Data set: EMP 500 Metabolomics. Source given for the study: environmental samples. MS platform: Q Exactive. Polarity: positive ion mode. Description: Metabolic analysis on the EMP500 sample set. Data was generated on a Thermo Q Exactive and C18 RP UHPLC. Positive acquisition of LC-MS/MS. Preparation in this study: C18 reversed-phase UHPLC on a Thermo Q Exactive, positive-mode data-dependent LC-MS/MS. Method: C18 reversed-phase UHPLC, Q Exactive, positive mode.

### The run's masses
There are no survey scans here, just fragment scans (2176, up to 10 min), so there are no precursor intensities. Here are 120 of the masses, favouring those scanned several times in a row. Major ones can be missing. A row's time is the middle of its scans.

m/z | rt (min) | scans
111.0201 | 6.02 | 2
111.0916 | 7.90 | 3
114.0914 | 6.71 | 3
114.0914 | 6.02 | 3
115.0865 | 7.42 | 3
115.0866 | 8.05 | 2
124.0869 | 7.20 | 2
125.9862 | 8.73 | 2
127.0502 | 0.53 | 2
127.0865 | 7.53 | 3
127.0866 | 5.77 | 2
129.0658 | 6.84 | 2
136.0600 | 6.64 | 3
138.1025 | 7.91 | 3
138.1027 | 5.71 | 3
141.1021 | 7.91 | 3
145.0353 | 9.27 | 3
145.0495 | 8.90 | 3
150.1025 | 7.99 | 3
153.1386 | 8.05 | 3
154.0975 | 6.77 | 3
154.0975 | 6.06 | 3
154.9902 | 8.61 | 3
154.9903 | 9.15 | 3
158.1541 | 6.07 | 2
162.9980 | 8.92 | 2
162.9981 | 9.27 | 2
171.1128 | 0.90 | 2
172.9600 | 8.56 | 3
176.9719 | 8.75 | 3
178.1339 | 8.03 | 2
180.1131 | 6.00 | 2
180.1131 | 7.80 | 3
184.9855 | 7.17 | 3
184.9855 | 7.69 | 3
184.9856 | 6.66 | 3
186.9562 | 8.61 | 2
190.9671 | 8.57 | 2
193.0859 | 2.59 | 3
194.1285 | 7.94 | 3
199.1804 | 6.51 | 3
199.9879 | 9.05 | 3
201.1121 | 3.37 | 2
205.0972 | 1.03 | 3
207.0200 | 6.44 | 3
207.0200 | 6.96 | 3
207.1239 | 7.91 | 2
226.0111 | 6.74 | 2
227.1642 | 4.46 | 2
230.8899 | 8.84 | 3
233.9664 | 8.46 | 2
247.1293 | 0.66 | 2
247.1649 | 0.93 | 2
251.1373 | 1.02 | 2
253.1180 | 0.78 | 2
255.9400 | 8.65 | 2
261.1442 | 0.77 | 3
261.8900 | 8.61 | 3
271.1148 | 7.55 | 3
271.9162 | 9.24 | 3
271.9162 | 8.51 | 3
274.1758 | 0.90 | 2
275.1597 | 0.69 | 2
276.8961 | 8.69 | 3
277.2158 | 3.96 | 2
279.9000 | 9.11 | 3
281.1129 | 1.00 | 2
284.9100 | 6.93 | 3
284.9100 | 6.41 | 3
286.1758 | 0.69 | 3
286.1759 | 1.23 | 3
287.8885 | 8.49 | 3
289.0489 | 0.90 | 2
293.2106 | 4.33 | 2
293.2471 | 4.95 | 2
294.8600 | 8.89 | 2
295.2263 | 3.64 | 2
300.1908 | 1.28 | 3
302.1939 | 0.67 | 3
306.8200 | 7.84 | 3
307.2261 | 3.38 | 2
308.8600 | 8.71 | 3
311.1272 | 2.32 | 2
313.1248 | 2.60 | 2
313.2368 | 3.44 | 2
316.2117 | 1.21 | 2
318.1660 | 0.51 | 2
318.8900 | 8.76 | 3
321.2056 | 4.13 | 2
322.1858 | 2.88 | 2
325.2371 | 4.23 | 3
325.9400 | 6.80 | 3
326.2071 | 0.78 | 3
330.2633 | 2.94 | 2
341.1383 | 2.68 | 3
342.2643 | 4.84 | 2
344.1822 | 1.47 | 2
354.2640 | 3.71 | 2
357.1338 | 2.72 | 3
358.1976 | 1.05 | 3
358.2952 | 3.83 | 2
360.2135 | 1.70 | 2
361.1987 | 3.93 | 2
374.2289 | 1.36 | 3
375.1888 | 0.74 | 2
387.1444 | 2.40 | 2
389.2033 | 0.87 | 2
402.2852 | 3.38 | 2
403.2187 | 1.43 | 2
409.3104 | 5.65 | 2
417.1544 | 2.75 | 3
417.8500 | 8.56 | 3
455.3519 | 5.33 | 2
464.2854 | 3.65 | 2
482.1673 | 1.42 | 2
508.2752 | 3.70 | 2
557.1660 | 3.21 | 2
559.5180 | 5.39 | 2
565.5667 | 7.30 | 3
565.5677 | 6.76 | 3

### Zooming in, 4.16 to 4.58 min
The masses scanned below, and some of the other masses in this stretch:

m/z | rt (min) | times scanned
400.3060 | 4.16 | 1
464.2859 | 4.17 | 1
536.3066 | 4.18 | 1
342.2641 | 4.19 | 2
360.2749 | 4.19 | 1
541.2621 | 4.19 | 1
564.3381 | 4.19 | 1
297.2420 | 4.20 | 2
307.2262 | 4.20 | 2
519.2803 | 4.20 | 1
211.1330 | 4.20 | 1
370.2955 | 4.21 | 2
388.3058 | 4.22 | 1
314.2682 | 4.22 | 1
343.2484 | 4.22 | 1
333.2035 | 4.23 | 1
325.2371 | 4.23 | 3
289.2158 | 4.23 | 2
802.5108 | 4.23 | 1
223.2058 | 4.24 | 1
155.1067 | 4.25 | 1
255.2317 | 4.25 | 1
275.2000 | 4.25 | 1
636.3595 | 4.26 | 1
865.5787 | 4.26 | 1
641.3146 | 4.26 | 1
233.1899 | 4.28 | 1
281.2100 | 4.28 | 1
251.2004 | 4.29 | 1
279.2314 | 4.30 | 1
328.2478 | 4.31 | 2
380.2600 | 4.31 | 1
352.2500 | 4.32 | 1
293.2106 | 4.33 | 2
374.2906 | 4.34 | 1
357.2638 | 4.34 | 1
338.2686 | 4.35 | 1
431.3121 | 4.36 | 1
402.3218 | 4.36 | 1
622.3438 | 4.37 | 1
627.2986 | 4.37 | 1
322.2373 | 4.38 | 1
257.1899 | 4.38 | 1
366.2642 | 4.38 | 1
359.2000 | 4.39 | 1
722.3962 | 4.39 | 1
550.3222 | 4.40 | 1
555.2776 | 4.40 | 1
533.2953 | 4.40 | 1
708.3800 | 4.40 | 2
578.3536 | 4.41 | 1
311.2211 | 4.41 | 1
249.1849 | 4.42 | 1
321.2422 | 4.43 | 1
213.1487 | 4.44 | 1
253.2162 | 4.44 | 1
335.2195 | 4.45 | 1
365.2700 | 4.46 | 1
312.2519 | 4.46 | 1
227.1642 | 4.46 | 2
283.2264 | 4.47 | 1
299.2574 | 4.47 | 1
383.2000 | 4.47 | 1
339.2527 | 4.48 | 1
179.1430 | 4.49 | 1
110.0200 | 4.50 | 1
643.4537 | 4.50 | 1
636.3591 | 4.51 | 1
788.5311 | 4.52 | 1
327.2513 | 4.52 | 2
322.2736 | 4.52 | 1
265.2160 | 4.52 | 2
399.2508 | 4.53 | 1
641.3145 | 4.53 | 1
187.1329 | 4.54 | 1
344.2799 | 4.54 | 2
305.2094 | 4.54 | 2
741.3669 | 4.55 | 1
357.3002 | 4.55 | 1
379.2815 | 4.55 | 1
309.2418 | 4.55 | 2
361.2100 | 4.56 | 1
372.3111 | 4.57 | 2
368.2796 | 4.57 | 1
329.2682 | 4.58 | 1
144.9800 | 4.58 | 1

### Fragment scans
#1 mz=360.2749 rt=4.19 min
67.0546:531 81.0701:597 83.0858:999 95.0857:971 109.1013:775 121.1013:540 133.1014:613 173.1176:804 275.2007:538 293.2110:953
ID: Tentatively the lipid FA 18:2;O3 methyl ester (C19H34O5, [M+NH4]+). Confidence 0.52.
Peak assignments: 67.0546: C5H7+ | 81.0701: C6H9+ | 83.0858: C6H11+ | 95.0857: C7H11+ | 109.1013: C8H13+ | 121.1013: C9H13+ | 133.1014: C10H13+ | 173.1176: C9H17O3+ | 275.2007: C18H27O2+ | 293.2110: C18H29O3+

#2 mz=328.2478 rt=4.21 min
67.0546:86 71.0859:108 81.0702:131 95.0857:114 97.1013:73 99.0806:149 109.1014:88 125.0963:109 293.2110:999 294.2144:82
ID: Likely formula C18H30O4 ([M+NH4]+, ion C18H34NO4+). Confidence 0.96.
Peak assignments: 67.0546: C5H7+ | 71.0859: C5H11+ | 81.0702: C6H9+ | 95.0857: C7H11+ | 97.1013: C7H13+ | 99.0806: C6H11O+ | 109.1014: C8H13+ | 125.0963: C8H13O+ | 293.2110: C18H29O3+

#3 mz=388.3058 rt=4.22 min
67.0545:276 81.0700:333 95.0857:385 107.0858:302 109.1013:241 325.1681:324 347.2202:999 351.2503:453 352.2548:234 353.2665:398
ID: Likely formula C21H38O5 ([M+NH4]+, ion C21H42NO5+). Confidence 0.76.
Peak assignments: 67.0545: C5H7+ | 81.0700: C6H9+ | 95.0857: C7H11+ | 107.0858: C8H11+ | 109.1013: C8H13+

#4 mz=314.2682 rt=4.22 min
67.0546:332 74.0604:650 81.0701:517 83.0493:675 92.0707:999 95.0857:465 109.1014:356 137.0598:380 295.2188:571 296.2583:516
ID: Composition C18H36NO3+; not identified further. Confidence 0.92.
Peak assignments: 67.0546: C5H7+ | 74.0604: C3H8NO+ | 81.0701: C6H9+ | 83.0493: C5H7O+ | 92.0707: C3H10NO2+ | 95.0857: C7H11+ | 109.1014: C8H13+ | 137.0598: C8H9O2+ | 296.2583: C18H34NO2+

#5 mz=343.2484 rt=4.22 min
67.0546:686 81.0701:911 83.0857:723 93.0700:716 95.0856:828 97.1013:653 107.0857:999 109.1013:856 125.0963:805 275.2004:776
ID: Elutes with scan 1, and together they fit one molecule, C19H34O5, as [M+NH4]+ there and [M+H]+ here. So this ion is probably C19H35O5+.
Peak assignments: 67.0546: C5H7+ | 81.0701: C6H9+ | 83.0857: C6H11+ | 93.0700: C7H9+ | 95.0856: C7H11+ | 97.1013: C7H13+ | 107.0857: C8H11+ | 109.1013: C8H13+ | 125.0963: C8H13O+ | 275.2004: C18H27O2+

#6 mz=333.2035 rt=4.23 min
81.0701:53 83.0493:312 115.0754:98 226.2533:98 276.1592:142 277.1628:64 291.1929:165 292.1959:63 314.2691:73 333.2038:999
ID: Appears at about the same time as scan 2, and together they fit one molecule, C18H30O4, as [M+NH4]+ there and [M+Na]+ here. The ion is then C18H30NaO4+.
Peak assignments: 81.0701: C6H9+ | 83.0493: C5H7O+ | 115.0754: C6H11O2+ | 291.1929: C16H28NaO3+ | 333.2038: C18H30NaO4+ precursor

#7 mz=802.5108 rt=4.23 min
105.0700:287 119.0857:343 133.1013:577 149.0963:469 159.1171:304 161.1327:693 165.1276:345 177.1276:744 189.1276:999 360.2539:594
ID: Tentative composition C45H72NO11+. Confidence 0.51.
Peak assignments: 105.0700: C8H9+ | 119.0857: C9H11+ | 133.1013: C10H13+ | 149.0963: C10H13O+ | 159.1171: C12H15+ | 161.1327: C12H17+ | 165.1276: C11H17O+ | 177.1276: C12H17O+ | 189.1276: C13H17O+ | 360.2539: C22H34NO3+

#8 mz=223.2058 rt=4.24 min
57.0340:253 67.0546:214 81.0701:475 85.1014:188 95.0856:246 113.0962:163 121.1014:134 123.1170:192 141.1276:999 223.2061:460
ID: Composition C15H27O+; not identified further. Confidence 1.00.
Peak assignments: 57.0340: C3H5O+ | 67.0546: C5H7+ | 81.0701: C6H9+ | 85.1014: C6H13+ | 95.0856: C7H11+ | 113.0962: C7H13O+ | 121.1014: C9H13+ | 123.1170: C9H15+ | 141.1276: C9H17O+ | 223.2061: C15H27O+ precursor

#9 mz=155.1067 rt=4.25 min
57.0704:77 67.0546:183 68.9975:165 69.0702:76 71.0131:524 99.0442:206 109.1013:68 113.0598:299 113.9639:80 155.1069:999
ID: Likely formula C9H14O2 ([M+H]+, ion C9H15O2+). Confidence 0.94.
Peak assignments: 57.0704: C4H9+ | 67.0546: C5H7+ | 68.9975: C3HO2+ | 69.0702: C5H9+ | 71.0131: C3H3O2+ | 99.0442: C5H7O2+ | 109.1013: C8H13+ | 113.0598: C6H9O2+ | 155.1069: C9H15O2+ precursor

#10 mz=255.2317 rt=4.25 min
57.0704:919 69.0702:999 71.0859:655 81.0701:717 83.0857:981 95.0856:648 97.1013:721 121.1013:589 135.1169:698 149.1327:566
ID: Composition C16H31O2+; not identified further. Confidence 1.00. Likely class: Fatty Acyls.
Peak assignments: 57.0704: C4H9+ | 69.0702: C5H9+ | 71.0859: C5H11+ | 81.0701: C6H9+ | 83.0857: C6H11+ | 95.0856: C7H11+ | 97.1013: C7H13+ | 121.1013: C9H13+ | 135.1169: C10H15+

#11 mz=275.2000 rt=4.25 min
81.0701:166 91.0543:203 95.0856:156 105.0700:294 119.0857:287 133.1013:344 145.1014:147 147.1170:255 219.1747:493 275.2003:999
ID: Comes out with scan 2, and together they fit one molecule, C18H30O4, as [M+NH4]+ there and [M+H-2H2O]+ here. The ion is then C18H27O2+.
Peak assignments: 81.0701: C6H9+ | 91.0543: C7H7+ | 95.0856: C7H11+ | 105.0700: C8H9+ | 119.0857: C9H11+ | 133.1013: C10H13+ | 145.1014: C11H13+ | 147.1170: C11H15+ | 219.1747: C15H23O+ | 275.2003: C18H27O2+ precursor

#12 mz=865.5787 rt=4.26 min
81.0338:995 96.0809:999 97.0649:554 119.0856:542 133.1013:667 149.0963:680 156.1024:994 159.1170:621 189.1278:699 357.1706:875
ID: Small ions: 159.1170 C12H15+, 156.1024 C8H14NO2+, 149.0963 C10H13O+, 133.1013 C10H13+, 119.0856 C9H11+, 97.0649 C6H9O+, 96.0809 C6H10N+, 81.0338 C5H5O+.

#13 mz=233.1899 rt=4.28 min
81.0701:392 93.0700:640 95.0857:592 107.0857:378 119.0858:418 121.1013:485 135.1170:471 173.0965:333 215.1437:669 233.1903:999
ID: Composition C16H25O+; not identified further. Confidence 1.00.
Peak assignments: 81.0701: C6H9+ | 93.0700: C7H9+ | 95.0857: C7H11+ | 107.0857: C8H11+ | 119.0858: C9H11+ | 121.1013: C9H13+ | 135.1170: C10H15+ | 233.1903: C16H25O+ precursor

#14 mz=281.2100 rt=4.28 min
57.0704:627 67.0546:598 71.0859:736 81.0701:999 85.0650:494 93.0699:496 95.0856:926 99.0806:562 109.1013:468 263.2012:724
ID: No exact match. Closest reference: FA 18:3;O ([M+H]+ 295.2268), shifted by -14.0157 (-CH2). 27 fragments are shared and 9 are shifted. Formula C17H28O3, [M+H]+. Suggests one CH2 fewer (demethylated form or lower homolog). The link is tentative.
Peak assignments: 57.0704: C4H9+ | 67.0546: C5H7+ | 71.0859: C5H11+ | 81.0701: C6H9+ | 85.0650: C5H9O+ | 93.0699: C7H9+ | 95.0856: C7H11+ | 99.0806: C6H11O+ | 109.1013: C8H13+ | 263.2012: C17H27O2+

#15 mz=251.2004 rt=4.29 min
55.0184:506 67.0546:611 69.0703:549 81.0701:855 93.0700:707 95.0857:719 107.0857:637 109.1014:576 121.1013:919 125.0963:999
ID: Composition C16H27O2+; not identified further. Confidence 1.00.
Peak assignments: 55.0184: C3H3O+ | 67.0546: C5H7+ | 69.0703: C5H9+ | 81.0701: C6H9+ | 93.0700: C7H9+ | 95.0857: C7H11+ | 107.0857: C8H11+ | 109.1014: C8H13+ | 121.1013: C9H13+ | 125.0963: C8H13O+

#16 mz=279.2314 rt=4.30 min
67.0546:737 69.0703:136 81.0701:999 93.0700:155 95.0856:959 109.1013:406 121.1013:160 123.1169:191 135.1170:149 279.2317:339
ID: Composition C18H31O2+; not identified further. Confidence 1.00. Likely class: Fatty Acyls.
Peak assignments: 67.0546: C5H7+ | 69.0703: C5H9+ | 81.0701: C6H9+ | 93.0700: C7H9+ | 95.0856: C7H11+ | 109.1013: C8H13+ | 121.1013: C9H13+ | 123.1169: C9H15+ | 135.1170: C10H15+ | 279.2317: C18H31O2+ precursor

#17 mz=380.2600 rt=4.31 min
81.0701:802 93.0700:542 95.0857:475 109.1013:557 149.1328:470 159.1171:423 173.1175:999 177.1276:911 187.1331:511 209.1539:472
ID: Small ions: 173.1175 C9H17O3+, 159.1171 C12H15+, 149.1328 C11H17+, 109.1013 C8H13+, 95.0857 C7H11+, 93.0700 C7H9+, 81.0701 C6H9+.

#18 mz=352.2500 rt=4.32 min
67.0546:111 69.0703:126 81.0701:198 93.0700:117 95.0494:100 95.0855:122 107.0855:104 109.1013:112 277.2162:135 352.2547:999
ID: Tentative composition C20H34NO4+. May be an in-source fragment. Confidence 0.84.
Peak assignments: 67.0546: C5H7+ | 69.0703: C5H9+ | 81.0701: C6H9+ | 93.0700: C7H9+ | 95.0494: C6H7O+ | 95.0855: C7H11+ | 107.0855: C8H11+ | 109.1013: C8H13+ | 277.2162: C18H29O2+

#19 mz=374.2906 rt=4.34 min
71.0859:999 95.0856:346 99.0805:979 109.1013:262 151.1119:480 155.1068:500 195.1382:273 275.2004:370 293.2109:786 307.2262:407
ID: Tentative composition C20H40NO5+. Confidence 0.84.
Peak assignments: 71.0859: C5H11+ | 95.0856: C7H11+ | 99.0805: C6H11O+ | 109.1013: C8H13+ | 151.1119: C10H15O+ | 155.1068: C9H15O2+ | 195.1382: C12H19O2+ | 275.2004: C18H27O2+ | 293.2109: C18H29O3+ | 307.2262: C19H31O3+

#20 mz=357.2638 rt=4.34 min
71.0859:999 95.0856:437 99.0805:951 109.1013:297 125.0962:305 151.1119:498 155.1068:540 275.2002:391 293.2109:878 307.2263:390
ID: Likely formula C20H36O5 ([M+H]+, ion C20H37O5+). Confidence 0.94.
Peak assignments: 71.0859: C5H11+ | 95.0856: C7H11+ | 99.0805: C6H11O+ | 109.1013: C8H13+ | 125.0962: C8H13O+ | 151.1119: C10H15O+ | 155.1068: C9H15O2+ | 275.2002: C18H27O2+ | 293.2109: C18H29O3+ | 307.2263: C19H31O3+

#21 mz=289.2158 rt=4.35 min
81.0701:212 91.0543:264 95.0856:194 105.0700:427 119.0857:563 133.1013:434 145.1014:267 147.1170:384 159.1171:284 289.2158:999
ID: Composition C19H29O2+; not identified further. Confidence 1.00.
Peak assignments: 81.0701: C6H9+ | 91.0543: C7H7+ | 95.0856: C7H11+ | 105.0700: C8H9+ | 119.0857: C9H11+ | 133.1013: C10H13+ | 145.1014: C11H13+ | 147.1170: C11H15+ | 159.1171: C12H15+ | 289.2158: C19H29O2+ precursor

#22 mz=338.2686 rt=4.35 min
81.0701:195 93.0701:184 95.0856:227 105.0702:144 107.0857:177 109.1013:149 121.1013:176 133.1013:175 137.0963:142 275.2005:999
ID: Composition C20H36NO3+; not identified further. Confidence 0.99.
Peak assignments: 81.0701: C6H9+ | 93.0701: C7H9+ | 95.0856: C7H11+ | 105.0702: C8H9+ | 107.0857: C8H11+ | 109.1013: C8H13+ | 121.1013: C9H13+ | 133.1013: C10H13+ | 137.0963: C9H13O+ | 275.2005: C18H27O2+

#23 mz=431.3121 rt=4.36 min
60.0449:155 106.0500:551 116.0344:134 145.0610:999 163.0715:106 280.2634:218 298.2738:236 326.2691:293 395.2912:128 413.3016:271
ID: Likely formula C22H42N2O6 ([M+H]+, ion C22H43N2O6+). Confidence 0.98. Likely class: Carboxylic acids and derivatives.
Peak assignments: 60.0449: C2H6NO+ | 106.0500: C3H8NO3+ | 116.0344: C4H6NO3+ | 145.0610: C5H9N2O3+ | 163.0715: C5H11N2O4+ | 280.2634: C18H34NO+ | 298.2738: C18H36NO2+ | 326.2691: C19H36NO3+ | 395.2912: C22H39N2O4+ | 413.3016: C22H41N2O5+

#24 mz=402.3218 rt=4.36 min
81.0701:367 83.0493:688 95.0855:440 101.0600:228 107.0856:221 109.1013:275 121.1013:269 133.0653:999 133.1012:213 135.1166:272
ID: Tentative composition C22H44NO5+. Confidence 0.78.
Peak assignments: 81.0701: C6H9+ | 83.0493: C5H7O+ | 95.0855: C7H11+ | 101.0600: C5H9O2+ | 107.0856: C8H11+ | 109.1013: C8H13+ | 121.1013: C9H13+ | 133.0653: C9H9O+ | 133.1012: C10H13+ | 135.1166: C10H15+

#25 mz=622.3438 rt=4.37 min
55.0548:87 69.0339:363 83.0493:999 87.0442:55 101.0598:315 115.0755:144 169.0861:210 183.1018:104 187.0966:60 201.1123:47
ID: Likely formula C29H48O13 ([M+NH4]+, ion C29H52NO13+). Confidence 0.97.
Peak assignments: 55.0548: C4H7+ | 69.0339: C4H5O+ | 83.0493: C5H7O+ | 87.0442: C4H7O2+ | 101.0598: C5H9O2+ | 115.0755: C6H11O2+ | 169.0861: C9H13O3+ | 183.1018: C10H15O3+ | 187.0966: C9H15O4+ | 201.1123: C10H17O4+

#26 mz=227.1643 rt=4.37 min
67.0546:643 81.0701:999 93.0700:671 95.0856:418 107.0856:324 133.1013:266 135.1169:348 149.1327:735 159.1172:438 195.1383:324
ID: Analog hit: Dodecanedioic acid | O=C(O)CCCCCCCCCCC(=O)O | [M+H-H2O]+ | delta +14.0157 | +CH2. (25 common, 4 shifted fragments) That gives C13H23O3+. The scaffold is a hypothesis.
Peak assignments: 67.0546: C5H7+ | 81.0701: C6H9+ | 93.0700: C7H9+ | 95.0856: C7H11+ | 107.0856: C8H11+ | 133.1013: C10H13+ | 135.1169: C10H15+ | 149.1327: C11H17+ | 159.1172: C12H15+

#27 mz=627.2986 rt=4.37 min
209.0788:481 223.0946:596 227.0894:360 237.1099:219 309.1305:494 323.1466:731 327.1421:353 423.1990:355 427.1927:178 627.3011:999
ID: Comes out with scan 25, and together they fit one molecule, C29H48O13, as [M+NH4]+ there and [M+Na]+ here. That would make the ion C29H48NaO13+.
Peak assignments: 209.0788: C9H14NaO4+ | 223.0946: C10H16NaO4+ | 227.0894: C9H16NaO5+ | 237.1099: C11H18NaO4+ | 309.1305: C14H22NaO6+ | 323.1466: C15H24NaO6+ | 327.1421: C14H24NaO7+ | 423.1990: C20H32NaO8+ | 427.1927: C19H32NaO9+ | 627.3011: C29H48NaO13+ precursor

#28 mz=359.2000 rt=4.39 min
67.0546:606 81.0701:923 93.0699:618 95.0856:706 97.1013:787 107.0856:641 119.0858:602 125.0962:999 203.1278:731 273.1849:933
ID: Small ions: 125.0962 C8H13O+, 119.0858 C9H11+, 107.0856 C8H11+, 97.1013 C7H13+, 95.0856 C7H11+, 93.0699 C7H9+, 81.0701 C6H9+, 67.0546 C5H7+.

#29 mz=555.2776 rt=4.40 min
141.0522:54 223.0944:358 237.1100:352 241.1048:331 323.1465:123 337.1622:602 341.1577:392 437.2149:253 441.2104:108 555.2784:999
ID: Likely formula C26H44O11 ([M+Na]+, ion C26H44NaO11+). Confidence 0.99.
Peak assignments: 141.0522: C5H10NaO3+ | 223.0944: C10H16NaO4+ | 237.1100: C11H18NaO4+ | 241.1048: C10H18NaO5+ | 323.1465: C15H24NaO6+ | 337.1622: C16H26NaO6+ | 341.1577: C15H26NaO7+ | 437.2149: C21H34NaO8+ | 555.2784: C26H44NaO11+ precursor

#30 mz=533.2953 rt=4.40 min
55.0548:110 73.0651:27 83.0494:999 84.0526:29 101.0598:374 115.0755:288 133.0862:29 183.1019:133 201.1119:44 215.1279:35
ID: Elutes with scan 29, and together they fit one molecule, C26H44O11, as [M+Na]+ there and [M+H]+ here. So this ion is probably C26H45O11+.
Peak assignments: 55.0548: C4H7+ | 83.0494: C5H7O+ | 101.0598: C5H9O2+ | 115.0755: C6H11O2+ | 183.1019: C10H15O3+ | 201.1119: C10H17O4+

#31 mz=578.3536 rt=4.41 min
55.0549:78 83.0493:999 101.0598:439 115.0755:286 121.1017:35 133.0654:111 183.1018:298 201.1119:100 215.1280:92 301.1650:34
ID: Tentative composition C28H52NO11+. Confidence 0.81.
Peak assignments: 55.0549: C4H7+ | 83.0493: C5H7O+ | 101.0598: C5H9O2+ | 115.0755: C6H11O2+ | 133.0654: C9H9O+ | 183.1018: C10H15O3+ | 201.1119: C10H17O4+ | 215.1280: C11H19O4+

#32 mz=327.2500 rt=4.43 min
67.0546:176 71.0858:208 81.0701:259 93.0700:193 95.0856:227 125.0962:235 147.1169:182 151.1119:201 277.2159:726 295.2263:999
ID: Tentative composition C17H36NaO4+. This ion alone may not settle the call. Confidence 0.53.
Peak assignments: 67.0546: C5H7+ | 71.0858: C5H11+ | 81.0701: C6H9+ | 93.0700: C7H9+ | 95.0856: C7H11+ | 125.0962: C8H13O+ | 147.1169: C11H15+ | 151.1119: C10H15O+

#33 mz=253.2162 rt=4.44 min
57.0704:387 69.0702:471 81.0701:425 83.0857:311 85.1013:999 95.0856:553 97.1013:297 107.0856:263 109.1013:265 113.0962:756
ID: Tentatively 10-keto palmitic acid, CCCCCCC(=O)CCCCCCCCC(=O)O (C16H30O3, [M+H-H2O]+). Confidence 0.58. Likely class: Fatty Acyls.
Peak assignments: 57.0704: C4H9+ | 69.0702: C5H9+ | 81.0701: C6H9+ | 83.0857: C6H11+ | 85.1013: C6H13+ | 95.0856: C7H11+ | 97.1013: C7H13+ | 107.0856: C8H11+ | 109.1013: C8H13+ | 113.0962: C7H13O+
Possible structures for C16H30O3 [M+H-H2O]+ (probability): 10-keto palmitic acid, CCCCCCC(=O)CCCCCCCCC(=O)O (0.58) | not listed (0.42)

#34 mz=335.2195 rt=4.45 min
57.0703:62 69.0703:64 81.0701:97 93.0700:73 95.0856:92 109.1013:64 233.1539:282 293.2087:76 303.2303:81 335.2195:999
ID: Likely formula C18H32O4 ([M+Na]+, ion C18H32NaO4+). Confidence 0.96.
Peak assignments: 57.0703: C4H9+ | 69.0703: C5H9+ | 81.0701: C6H9+ | 93.0700: C7H9+ | 95.0856: C7H11+ | 109.1013: C8H13+ | 233.1539: C15H21O2+ | 293.2087: C16H30NaO3+ | 335.2195: C18H32NaO4+ precursor

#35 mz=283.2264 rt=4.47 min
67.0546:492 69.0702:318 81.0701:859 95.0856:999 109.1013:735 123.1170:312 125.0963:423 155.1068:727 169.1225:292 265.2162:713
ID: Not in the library, but it fragments like FA 18:2;O offset by -14.0157 = -CH2. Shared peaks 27, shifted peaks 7. Ion C17H31O3+, neutral C17H30O3. Probably one CH2 fewer (demethylated form or lower homolog); the site is not known. The formula is firmer than the structure.
Peak assignments: 67.0546: C5H7+ | 69.0702: C5H9+ | 81.0701: C6H9+ | 95.0856: C7H11+ | 109.1013: C8H13+ | 123.1170: C9H15+ | 125.0963: C8H13O+ | 265.2162: C17H29O2+

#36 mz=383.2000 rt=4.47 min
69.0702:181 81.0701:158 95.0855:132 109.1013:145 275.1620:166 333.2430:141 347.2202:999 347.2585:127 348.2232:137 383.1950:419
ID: Small ions: 109.1013 C8H13+, 95.0855 C7H11+, 81.0701 C6H9+, 69.0702 C5H9+.

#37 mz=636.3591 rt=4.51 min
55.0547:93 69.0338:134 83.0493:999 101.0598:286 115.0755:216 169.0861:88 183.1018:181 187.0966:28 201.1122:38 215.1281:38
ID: Likely formula C30H50O13 ([M+NH4]+, ion C30H54NO13+). Confidence 0.82.
Peak assignments: 55.0547: C4H7+ | 69.0338: C4H5O+ | 83.0493: C5H7O+ | 101.0598: C5H9O2+ | 115.0755: C6H11O2+ | 169.0861: C9H13O3+ | 183.1018: C10H15O3+

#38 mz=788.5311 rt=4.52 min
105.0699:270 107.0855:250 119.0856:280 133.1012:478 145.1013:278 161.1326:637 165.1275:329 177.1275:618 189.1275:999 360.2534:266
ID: Small ions: 161.1326 C12H17+, 145.1013 C11H13+, 133.1012 C10H13+, 119.0856 C9H11+, 107.0855 C8H11+, 105.0699 C8H9+.

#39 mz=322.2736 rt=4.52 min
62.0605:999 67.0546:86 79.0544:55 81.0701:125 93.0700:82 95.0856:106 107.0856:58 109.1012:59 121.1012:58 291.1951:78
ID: Tentatively the lipid NAE 18:3 (C20H35NO2, [M+H]+). Confidence 0.97.
Peak assignments: 62.0605: C2H8NO+ | 67.0546: C5H7+ | 79.0544: C6H7+ | 81.0701: C6H9+ | 93.0700: C7H9+ | 95.0856: C7H11+ | 107.0856: C8H11+ | 109.1012: C8H13+ | 121.1012: C9H13+

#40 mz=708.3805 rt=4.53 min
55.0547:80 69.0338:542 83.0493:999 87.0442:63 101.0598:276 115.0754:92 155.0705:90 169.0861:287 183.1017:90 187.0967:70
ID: Likely formula C33H54O15 ([M+NH4]+, ion C33H58NO15+). Confidence 0.98. Likely class: Carboxylic acids and derivatives.
Peak assignments: 55.0547: C4H7+ | 69.0338: C4H5O+ | 83.0493: C5H7O+ | 87.0442: C4H7O2+ | 101.0598: C5H9O2+ | 115.0754: C6H11O2+ | 155.0705: C8H11O3+ | 169.0861: C9H13O3+ | 183.1017: C10H15O3+ | 187.0967: C9H15O4+

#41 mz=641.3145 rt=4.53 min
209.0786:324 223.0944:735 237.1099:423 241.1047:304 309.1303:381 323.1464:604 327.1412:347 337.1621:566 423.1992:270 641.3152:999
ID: Appears at about the same time as scan 37, and the two masses fit one molecule, C30H50O13, as [M+NH4]+ there and [M+Na]+ here. So this ion is probably C30H50NaO13+.
Peak assignments: 209.0786: C9H14NaO4+ | 223.0944: C10H16NaO4+ | 237.1099: C11H18NaO4+ | 241.1047: C10H18NaO5+ | 309.1303: C14H22NaO6+ | 323.1464: C15H24NaO6+ | 327.1412: C14H24NaO7+ | 337.1621: C16H26NaO6+ | 423.1992: C20H32NaO8+ | 641.3152: C30H50NaO13+ precursor

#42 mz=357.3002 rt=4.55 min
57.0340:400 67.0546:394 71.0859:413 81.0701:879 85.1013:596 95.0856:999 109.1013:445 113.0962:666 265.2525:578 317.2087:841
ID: Lipid MG 18:1 (C21H40O4, [M+H]+); chains and positions are not fixed. Confidence 0.93.
Peak assignments: 57.0340: C3H5O+ | 67.0546: C5H7+ | 71.0859: C5H11+ | 81.0701: C6H9+ | 85.1013: C6H13+ | 95.0856: C7H11+ | 109.1013: C8H13+ | 113.0962: C7H13O+ | 265.2525: C18H33O+

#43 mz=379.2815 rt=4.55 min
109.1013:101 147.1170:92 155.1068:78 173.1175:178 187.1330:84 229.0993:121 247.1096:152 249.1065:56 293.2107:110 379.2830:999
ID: Elutes with scan 42, and together they fit one molecule, C21H40O4, as [M+H]+ there and [M+Na]+ here. That would make the ion C21H40NaO4+.
Peak assignments: 109.1013: C8H13+ | 147.1170: C11H15+ | 155.1068: C9H15O2+ | 173.1175: C9H17O3+ | 187.1330: C10H19O3+ | 379.2830: C21H40NaO4+ precursor

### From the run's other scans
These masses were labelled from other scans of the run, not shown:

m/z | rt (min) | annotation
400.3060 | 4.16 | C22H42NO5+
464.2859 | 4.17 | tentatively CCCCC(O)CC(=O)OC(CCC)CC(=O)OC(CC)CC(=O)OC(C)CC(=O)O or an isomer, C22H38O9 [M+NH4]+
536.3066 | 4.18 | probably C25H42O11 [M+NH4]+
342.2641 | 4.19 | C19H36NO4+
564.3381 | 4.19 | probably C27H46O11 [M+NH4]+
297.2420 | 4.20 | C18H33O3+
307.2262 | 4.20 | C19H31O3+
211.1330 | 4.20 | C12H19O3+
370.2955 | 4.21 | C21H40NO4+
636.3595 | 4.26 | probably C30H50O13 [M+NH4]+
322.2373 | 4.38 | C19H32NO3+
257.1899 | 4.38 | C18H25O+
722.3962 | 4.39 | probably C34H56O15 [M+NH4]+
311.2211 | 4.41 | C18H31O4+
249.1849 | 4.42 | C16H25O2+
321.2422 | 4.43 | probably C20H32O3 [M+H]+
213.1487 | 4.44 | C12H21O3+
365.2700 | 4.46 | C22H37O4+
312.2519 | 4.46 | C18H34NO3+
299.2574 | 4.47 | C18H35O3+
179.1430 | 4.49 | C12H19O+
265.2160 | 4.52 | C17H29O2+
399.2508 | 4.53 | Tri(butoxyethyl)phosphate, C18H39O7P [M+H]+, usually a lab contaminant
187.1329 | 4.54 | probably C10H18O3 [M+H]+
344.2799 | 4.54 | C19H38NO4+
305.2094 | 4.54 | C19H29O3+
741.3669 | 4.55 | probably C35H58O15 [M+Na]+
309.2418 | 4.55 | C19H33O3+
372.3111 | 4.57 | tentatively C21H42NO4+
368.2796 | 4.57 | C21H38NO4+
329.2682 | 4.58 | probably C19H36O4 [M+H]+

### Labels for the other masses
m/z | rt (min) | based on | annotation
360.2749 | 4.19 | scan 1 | tentatively FA 18:2;O3 methyl ester, C19H34O5 [M+NH4]+
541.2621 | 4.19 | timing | probably [M+Na]+ of the molecule that gives 536.3066 (C25H42O11)
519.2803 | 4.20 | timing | probably [M+H]+ of the molecule that gives 536.3066 (C25H42O11)
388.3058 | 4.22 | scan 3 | probably C21H38O5 [M+NH4]+
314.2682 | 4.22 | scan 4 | C18H36NO3+
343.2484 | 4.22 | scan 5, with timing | probably [M+H]+ of the molecule that gives 360.2749 (tentatively FA 18:2;O3 methyl ester)
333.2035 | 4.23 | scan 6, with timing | probably [M+Na]+ of the molecule that gives 328.2478 (C18H30O4)
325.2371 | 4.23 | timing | probably [M+H-H2O]+ of the molecule that gives 360.2749 (tentatively FA 18:2;O3 methyl ester)
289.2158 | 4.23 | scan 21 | C19H29O2+
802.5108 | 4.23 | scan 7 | tentatively C45H72NO11+
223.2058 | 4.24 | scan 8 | C15H27O+
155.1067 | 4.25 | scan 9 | probably C9H14O2 [M+H]+
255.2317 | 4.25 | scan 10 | C16H31O2+
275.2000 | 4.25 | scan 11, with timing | probably [M+H-2H2O]+ of the molecule that gives 328.2478 (C18H30O4)
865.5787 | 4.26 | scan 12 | not assigned
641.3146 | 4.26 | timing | probably [M+Na]+ of the molecule that gives 636.3595 (C30H50O13)
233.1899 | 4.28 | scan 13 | C16H25O+
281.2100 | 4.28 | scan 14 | probably C17H28O3 [M+H]+
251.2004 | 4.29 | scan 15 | C16H27O2+
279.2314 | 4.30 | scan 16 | C18H31O2+
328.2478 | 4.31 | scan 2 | probably C18H30O4 [M+NH4]+
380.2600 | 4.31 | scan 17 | not assigned
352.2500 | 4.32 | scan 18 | tentatively C20H34NO4+
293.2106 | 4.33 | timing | probably [M+H-H2O]+ of the molecule that gives 328.2478 (C18H30O4)
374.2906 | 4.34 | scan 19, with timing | probably [M+NH4]+ of the molecule that gives 357.2638 (C20H36O5)
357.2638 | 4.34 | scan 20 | probably C20H36O5 [M+H]+
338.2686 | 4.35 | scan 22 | C20H36NO3+
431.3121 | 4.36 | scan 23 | probably C22H42N2O6 [M+H]+
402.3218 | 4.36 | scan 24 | tentatively C22H44NO5+
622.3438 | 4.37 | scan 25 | probably C29H48O13 [M+NH4]+
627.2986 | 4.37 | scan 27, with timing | probably [M+Na]+ of the molecule that gives 622.3438 (C29H48O13)
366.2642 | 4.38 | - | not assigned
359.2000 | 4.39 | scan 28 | not assigned
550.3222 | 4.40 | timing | probably [M+NH4]+ of the molecule that gives 555.2776 (C26H44O11)
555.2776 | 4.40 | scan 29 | probably C26H44O11 [M+Na]+
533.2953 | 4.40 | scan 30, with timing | probably [M+H]+ of the molecule that gives 555.2776 (C26H44O11)
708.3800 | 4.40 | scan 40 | probably C33H54O15 [M+NH4]+
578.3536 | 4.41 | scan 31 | tentatively C28H52NO11+
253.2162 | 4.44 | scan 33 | tentatively 10-keto palmitic acid, C16H30O3 [M+H-H2O]+
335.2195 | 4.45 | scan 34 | probably C18H32O4 [M+Na]+
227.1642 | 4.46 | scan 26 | C13H23O3+
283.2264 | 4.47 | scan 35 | C17H31O3+
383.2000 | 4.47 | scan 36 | not assigned
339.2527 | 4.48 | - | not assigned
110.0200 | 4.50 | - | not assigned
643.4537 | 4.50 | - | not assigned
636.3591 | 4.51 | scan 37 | probably C30H50O13 [M+NH4]+
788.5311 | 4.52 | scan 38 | not assigned
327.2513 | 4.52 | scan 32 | tentatively C17H36NaO4+
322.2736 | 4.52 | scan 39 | tentatively NAE 18:3, C20H35NO2 [M+H]+
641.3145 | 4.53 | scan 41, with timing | probably [M+Na]+ of the molecule that gives 636.3591 (C30H50O13)
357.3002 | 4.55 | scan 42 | MG 18:1, C21H40O4 [M+H]+
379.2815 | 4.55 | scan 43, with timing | probably [M+Na]+ of the molecule that gives 357.3002 (MG 18:1)
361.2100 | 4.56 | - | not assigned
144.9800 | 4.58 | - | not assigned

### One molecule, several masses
- At 4.18 min, 3 masses probably come from one molecule, C25H42O11: 536.3066 [M+NH4]+, 519.2803 [M+H]+ and 541.2621 [M+Na]+.
- At 4.19 min, 3 masses probably come from one molecule, tentatively FA 18:2;O3 methyl ester (C19H34O5): 360.2749 [M+NH4]+, 343.2484 [M+H]+ and 325.2371 [M+H-H2O]+.
- At 4.26 min, 2 masses probably come from one molecule, C30H50O13: 636.3595 [M+NH4]+ and 641.3146 [M+Na]+.
- At 4.31 min, 4 masses probably come from one molecule, C18H30O4: 328.2478 [M+NH4]+, 333.2035 [M+Na]+, 293.2106 [M+H-H2O]+ and 275.2000 [M+H-2H2O]+.
- At 4.34 min, 2 masses probably come from one molecule, C20H36O5: 357.2638 [M+H]+ and 374.2906 [M+NH4]+.
- At 4.37 min, 2 masses probably come from one molecule, C29H48O13: 622.3438 [M+NH4]+ and 627.2986 [M+Na]+.
- At 4.40 min, 3 masses probably come from one molecule, C26H44O11: 555.2776 [M+Na]+, 533.2953 [M+H]+ and 550.3222 [M+NH4]+.
- At 4.51 min, 2 masses probably come from one molecule, C30H50O13: 636.3591 [M+NH4]+ and 641.3145 [M+Na]+.
- At 4.55 min, 2 masses probably come from one molecule, MG 18:1 (C21H40O4): 357.3002 [M+H]+ and 379.2815 [M+Na]+.